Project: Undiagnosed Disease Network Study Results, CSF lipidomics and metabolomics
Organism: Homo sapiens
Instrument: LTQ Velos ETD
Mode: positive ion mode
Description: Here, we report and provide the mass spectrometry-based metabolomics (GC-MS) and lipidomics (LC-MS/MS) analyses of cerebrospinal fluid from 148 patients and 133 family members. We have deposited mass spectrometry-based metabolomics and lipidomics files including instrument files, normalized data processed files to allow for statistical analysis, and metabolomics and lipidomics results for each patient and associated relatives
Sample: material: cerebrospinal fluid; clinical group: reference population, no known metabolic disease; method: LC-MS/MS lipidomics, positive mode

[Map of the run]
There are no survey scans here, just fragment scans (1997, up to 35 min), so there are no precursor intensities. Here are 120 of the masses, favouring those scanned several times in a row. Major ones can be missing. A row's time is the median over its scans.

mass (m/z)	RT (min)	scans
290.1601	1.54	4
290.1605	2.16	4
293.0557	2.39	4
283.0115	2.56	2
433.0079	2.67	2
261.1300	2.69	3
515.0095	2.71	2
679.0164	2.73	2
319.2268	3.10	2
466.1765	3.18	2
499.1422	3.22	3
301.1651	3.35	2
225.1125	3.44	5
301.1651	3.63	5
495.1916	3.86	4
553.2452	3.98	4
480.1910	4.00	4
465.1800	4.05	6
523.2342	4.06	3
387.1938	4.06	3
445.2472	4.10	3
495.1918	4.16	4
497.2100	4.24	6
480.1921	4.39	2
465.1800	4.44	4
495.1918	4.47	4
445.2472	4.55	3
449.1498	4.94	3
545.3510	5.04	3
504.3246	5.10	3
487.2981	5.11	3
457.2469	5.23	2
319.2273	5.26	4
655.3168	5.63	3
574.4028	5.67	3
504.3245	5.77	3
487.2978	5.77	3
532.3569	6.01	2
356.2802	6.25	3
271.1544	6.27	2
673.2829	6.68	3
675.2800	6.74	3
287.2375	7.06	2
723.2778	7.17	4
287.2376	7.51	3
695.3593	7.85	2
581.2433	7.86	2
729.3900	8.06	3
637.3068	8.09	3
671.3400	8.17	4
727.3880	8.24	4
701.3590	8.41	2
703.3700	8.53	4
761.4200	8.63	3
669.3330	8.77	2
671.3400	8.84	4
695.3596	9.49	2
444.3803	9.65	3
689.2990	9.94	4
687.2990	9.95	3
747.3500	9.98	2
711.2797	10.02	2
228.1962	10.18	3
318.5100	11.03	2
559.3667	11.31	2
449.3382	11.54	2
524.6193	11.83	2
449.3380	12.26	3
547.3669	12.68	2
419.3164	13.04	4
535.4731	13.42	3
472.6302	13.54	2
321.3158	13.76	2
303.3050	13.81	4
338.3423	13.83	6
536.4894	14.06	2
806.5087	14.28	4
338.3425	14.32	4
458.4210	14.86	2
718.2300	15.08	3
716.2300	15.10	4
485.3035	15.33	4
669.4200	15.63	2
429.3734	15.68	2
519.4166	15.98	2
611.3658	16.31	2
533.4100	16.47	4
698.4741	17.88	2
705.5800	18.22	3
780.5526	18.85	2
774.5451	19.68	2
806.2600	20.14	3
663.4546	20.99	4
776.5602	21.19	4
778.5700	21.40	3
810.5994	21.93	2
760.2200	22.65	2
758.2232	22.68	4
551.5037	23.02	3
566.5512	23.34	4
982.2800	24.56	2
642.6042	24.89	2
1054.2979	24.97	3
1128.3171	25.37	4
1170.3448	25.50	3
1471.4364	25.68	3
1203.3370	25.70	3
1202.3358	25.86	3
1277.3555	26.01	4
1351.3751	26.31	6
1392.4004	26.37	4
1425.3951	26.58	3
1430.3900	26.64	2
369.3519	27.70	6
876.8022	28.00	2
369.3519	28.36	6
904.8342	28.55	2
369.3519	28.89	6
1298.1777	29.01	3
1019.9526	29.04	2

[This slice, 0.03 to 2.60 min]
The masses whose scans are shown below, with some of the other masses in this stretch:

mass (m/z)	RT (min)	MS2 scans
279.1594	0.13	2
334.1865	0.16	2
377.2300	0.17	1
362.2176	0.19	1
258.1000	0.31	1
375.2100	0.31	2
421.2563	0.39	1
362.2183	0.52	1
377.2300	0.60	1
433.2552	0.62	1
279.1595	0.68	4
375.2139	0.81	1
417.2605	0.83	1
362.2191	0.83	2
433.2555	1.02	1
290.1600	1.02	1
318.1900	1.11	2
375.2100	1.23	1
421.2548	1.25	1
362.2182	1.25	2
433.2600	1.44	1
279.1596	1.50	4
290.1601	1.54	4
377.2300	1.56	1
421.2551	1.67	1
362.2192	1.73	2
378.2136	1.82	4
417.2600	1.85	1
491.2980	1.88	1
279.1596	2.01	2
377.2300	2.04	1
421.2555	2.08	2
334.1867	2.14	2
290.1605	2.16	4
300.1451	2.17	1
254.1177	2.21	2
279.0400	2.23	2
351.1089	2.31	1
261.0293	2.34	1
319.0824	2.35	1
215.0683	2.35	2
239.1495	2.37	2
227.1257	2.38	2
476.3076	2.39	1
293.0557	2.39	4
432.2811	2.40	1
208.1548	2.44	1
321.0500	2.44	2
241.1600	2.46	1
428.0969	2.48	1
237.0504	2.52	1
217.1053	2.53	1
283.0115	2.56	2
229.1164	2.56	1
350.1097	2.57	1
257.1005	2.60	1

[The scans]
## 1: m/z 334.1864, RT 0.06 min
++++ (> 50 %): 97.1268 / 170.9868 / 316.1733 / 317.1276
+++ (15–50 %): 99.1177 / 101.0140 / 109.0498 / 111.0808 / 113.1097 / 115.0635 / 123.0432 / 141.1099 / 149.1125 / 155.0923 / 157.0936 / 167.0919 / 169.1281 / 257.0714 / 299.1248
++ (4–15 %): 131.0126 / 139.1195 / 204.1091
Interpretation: By mass alone: 167.0919 C6H15O5+, 111.0808 C7H11O+, 109.0498 C3H9O4+.

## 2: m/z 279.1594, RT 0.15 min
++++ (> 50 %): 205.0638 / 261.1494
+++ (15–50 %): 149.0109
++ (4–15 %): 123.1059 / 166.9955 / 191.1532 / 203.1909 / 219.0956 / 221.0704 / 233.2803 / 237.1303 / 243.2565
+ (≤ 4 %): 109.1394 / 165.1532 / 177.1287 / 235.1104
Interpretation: Best ion formula, uncertain: C16H23O4+. Much of the strong signal is not assigned to this ion.

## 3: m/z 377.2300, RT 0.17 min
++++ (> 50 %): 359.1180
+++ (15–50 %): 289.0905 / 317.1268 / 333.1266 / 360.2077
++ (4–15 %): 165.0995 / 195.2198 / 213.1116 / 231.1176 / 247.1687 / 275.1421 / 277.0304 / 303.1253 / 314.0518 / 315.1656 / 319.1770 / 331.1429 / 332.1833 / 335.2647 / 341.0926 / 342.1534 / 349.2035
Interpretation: Best ion formula, uncertain: C20H34NaO5+. A better scan would help confirm this. Much of the strong signal is not assigned to this ion.

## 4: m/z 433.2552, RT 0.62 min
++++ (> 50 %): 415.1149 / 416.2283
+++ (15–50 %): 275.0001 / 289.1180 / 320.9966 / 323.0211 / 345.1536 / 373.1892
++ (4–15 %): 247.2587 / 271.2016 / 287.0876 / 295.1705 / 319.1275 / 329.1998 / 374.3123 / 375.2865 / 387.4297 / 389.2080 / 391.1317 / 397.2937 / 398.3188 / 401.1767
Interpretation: Precursor loses NH3 to 416.2283, C6H10O5 to 271.2016.

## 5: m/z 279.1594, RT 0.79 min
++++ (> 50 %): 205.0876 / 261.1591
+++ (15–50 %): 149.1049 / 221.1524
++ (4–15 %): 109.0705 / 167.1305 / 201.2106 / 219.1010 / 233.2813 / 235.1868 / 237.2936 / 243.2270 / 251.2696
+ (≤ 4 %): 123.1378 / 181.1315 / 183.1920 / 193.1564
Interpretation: Best ion formula, uncertain: C16H23O4+.

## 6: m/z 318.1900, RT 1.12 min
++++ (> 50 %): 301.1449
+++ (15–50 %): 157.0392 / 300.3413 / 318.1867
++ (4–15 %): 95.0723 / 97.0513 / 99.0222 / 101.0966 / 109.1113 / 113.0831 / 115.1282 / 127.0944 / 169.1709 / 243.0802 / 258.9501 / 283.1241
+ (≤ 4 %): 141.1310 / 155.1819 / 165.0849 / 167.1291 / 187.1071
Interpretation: By mass alone: 169.1709 C10H21N2+, 101.0966 C6H13O+, 97.0513 C3H5N4+.

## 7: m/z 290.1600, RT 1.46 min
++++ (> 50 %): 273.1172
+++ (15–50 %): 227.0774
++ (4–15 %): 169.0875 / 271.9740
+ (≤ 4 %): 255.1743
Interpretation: The ion is C13H24NO6+. A better scan would help confirm this. Much of the strong signal is not assigned to this ion.

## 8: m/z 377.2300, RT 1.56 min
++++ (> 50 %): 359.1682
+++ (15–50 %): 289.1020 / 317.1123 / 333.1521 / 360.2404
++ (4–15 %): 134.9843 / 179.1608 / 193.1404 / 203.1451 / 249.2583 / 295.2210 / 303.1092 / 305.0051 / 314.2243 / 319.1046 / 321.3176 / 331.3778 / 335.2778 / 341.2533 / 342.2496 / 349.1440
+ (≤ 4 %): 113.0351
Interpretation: Best ion formula, uncertain: C20H34NaO5+. A better scan would help confirm this. Much of the strong signal is not assigned to this ion.

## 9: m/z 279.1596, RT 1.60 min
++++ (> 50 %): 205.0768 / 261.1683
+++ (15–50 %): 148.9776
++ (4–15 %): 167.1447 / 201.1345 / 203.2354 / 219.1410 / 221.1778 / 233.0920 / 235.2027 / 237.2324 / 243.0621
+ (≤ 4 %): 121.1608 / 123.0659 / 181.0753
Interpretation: The ion is C16H23O4+. A better scan would help confirm this. Much of the strong signal is not assigned to this ion.

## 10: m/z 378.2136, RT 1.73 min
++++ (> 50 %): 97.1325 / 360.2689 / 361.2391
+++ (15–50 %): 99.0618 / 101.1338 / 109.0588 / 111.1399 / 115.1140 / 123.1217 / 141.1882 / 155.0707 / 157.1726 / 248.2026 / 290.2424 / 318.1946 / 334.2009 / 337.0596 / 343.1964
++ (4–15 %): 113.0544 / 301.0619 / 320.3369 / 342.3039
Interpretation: Best ion formula, uncertain: C18H28N5O4+. A better scan would help confirm this. Much of the strong signal is not assigned to this ion.

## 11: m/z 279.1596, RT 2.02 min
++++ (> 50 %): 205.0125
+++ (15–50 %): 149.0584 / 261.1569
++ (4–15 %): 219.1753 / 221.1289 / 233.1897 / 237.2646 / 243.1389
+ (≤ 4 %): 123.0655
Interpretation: The ion is C16H23O4+. A better scan would help confirm this. Much of the strong signal is not assigned to this ion.

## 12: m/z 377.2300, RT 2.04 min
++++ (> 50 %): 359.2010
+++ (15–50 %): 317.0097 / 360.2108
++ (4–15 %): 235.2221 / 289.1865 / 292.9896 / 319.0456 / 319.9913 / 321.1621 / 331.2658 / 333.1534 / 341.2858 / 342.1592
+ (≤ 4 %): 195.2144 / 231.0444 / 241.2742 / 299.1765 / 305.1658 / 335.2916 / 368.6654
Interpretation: Best ion formula, uncertain: C20H34NaO5+. A better scan would help confirm this. Much of the strong signal is not assigned to this ion.

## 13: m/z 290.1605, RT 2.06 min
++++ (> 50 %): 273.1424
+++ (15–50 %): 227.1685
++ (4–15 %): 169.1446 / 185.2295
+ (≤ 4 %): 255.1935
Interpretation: The ion is C13H24NO6+. A better scan would help confirm this. Much of the strong signal is not assigned to this ion.

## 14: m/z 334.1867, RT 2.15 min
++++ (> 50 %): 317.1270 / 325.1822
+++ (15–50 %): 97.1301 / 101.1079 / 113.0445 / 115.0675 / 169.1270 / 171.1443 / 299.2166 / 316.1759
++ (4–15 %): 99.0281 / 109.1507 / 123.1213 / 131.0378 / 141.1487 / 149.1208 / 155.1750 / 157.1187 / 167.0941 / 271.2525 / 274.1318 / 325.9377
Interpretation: The ion is C15H28NO7+. A better scan would help confirm this. Much of the strong signal is not assigned to this ion.

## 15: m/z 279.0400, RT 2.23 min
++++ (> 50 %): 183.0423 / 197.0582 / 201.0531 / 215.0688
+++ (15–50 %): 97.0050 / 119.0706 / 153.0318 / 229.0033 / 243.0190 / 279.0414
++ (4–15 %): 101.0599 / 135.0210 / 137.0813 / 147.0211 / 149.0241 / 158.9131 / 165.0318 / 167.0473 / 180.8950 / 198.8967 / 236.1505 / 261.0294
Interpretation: Formula candidates: C6H17O8P2+ 0.54. If right, neutral C6H16O8P2, [M+H]+. If C6H17O8P2+: fragment formulas: 261.0294 C6H15O7P2+, 243.0190 C6H13O6P2+, 229.0033 C5H11O6P2+, 197.0582 C6H14O5P+, 183.0423 C5H12O5P+, 167.0473 C5H12O4P+, 165.0318 C5H10O4P+, 153.0318 C4H10O4P+, 147.0211 C5H8O3P+, 137.0813 C5H13O4+, 135.0210 C4H8O3P+, 119.0706 C5H11O3+, 101.0599 C5H9O2+, 97.0050 CH6O3P+. Precursor loses 2 H2O to 243.0190.

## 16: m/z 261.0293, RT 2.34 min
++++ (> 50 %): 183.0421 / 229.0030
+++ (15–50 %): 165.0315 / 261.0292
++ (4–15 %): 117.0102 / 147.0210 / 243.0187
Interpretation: Likely metal adduct ion. (p = 0.72)

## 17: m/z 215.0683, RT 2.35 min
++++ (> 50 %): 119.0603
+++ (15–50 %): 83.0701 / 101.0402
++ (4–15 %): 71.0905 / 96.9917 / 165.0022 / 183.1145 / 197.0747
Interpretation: Best ion formula, uncertain: C11H12NaO3+. A better scan would help confirm this. Much of the strong signal is not assigned to this ion.

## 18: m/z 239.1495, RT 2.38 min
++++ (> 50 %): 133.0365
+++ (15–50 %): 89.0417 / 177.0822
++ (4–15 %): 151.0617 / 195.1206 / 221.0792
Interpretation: The ion is C10H23O6+. A better scan would help confirm this. Much of the strong signal is not assigned to this ion.

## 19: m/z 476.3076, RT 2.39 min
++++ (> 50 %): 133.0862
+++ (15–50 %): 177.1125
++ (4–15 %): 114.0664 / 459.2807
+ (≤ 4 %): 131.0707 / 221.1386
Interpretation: [M+NH4]+ of C20H42O11, probably decaethylene glycol, OCCOCCOCCOCCOCCOCCOCCOCCOCCOCCO. (p = 0.86). Class: Organooxygen compounds.
Chance of each structure for C20H42O11 [M+NH4]+:
- decaethylene glycol, OCCOCCOCCOCCOCCOCCOCCOCCOCCOCCO 0.86
- none of these 0.14
Annotated peaks:
- 459.2807 C20H43O11+ (loss of NH3)
- 177.1125 C8H17O4+ from *CCOCCOCCOCCO
- 133.0862 C6H13O3+ from *CCOCCOCCO

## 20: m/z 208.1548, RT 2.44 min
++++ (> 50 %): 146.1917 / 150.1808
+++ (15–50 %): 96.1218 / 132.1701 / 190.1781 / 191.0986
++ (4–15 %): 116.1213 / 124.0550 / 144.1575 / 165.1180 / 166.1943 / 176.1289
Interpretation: The ion is C9H22NO4+. A better scan would help confirm this.

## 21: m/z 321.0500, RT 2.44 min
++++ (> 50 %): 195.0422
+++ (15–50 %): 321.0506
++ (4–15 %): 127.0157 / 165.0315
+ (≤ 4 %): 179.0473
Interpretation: Formula candidates: C8H19O9P2+ 0.74. If right, neutral C8H18O9P2, [M+H]+. If C8H19O9P2+: assigned ions: 195.0422 C6H12O5P+, 165.0315 C5H10O4P+, 127.0157 C2H8O4P+.

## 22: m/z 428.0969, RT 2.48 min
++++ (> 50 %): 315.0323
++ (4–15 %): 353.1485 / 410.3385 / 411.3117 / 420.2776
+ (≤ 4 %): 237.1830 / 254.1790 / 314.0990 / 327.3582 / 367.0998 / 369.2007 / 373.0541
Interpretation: Best ion formula, uncertain: C21H23BrN3O2+. A better scan would help confirm this. Much of the strong signal is not assigned to this ion.

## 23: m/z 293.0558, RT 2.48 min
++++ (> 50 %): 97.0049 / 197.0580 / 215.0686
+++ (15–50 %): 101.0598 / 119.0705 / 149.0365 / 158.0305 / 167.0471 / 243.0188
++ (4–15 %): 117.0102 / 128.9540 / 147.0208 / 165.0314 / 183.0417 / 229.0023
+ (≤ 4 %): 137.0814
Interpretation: Formula candidates: C7H19O8P2+ 0.09. By mass alone: 119.0705 C5H11O3+, 101.0598 C5H9O2+.

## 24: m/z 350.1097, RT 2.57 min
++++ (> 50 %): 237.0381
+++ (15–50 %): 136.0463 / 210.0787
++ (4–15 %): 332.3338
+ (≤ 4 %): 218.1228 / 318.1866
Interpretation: No annotation.

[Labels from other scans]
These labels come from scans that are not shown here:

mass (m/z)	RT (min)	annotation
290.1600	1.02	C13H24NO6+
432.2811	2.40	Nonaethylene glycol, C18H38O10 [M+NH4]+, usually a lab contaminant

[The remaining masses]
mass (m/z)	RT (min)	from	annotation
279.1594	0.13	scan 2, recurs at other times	tentatively C16H23O4+ (the spectrum may be mixed) (perhaps background, or a peak's tail)
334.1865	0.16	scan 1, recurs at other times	unlabelled (perhaps background, or a peak's tail)
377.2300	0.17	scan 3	tentatively C20H34NaO5+ (the spectrum may be mixed)
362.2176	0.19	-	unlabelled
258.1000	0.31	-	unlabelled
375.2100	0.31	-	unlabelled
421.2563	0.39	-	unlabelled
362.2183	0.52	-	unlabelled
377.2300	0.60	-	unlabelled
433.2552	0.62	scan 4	unlabelled
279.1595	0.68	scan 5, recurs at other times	tentatively C16H23O4+ (perhaps background, or a peak's tail)
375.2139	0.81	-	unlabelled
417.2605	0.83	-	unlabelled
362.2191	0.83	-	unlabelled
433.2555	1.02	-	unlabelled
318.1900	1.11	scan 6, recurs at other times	unlabelled (perhaps background, or a peak's tail)
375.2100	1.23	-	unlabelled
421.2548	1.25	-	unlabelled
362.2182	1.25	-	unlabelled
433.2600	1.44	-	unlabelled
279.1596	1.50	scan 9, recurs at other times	probably C16H23O4+ (the spectrum may be mixed) (perhaps background, or a peak's tail)
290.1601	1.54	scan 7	probably C13H24NO6+ (the spectrum may be mixed)
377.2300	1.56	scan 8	tentatively C20H34NaO5+ (the spectrum may be mixed)
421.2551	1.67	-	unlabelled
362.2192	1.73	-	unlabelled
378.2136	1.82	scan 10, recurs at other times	tentatively C18H28N5O4+ (the spectrum may be mixed) (perhaps background, or a peak's tail)
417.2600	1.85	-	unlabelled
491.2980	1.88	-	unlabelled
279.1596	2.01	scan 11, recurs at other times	probably C16H23O4+ (the spectrum may be mixed) (perhaps background, or a peak's tail)
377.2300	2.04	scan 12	tentatively C20H34NaO5+ (the spectrum may be mixed)
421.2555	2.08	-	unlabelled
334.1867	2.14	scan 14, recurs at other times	probably C15H28NO7+ (the spectrum may be mixed) (perhaps background, or a peak's tail)
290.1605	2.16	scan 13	probably C13H24NO6+ (the spectrum may be mixed)
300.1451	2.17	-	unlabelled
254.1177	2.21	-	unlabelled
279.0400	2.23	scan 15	unlabelled
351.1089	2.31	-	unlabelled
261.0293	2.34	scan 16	probably a metal adduct ion
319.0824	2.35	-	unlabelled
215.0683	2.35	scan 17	tentatively C11H12NaO3+ (the spectrum may be mixed)
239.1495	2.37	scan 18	probably C10H23O6+ (the spectrum may be mixed)
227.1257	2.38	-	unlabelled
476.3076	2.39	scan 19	likely decaethylene glycol, C20H42O11 [M+NH4]+, usually a lab contaminant
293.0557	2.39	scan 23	unlabelled
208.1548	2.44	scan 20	probably C9H22NO4+
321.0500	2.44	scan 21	unlabelled
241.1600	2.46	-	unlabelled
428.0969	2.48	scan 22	tentatively C21H23BrN3O2+ (the spectrum may be mixed)
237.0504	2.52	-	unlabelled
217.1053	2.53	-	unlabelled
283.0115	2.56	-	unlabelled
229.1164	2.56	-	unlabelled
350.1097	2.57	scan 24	unlabelled
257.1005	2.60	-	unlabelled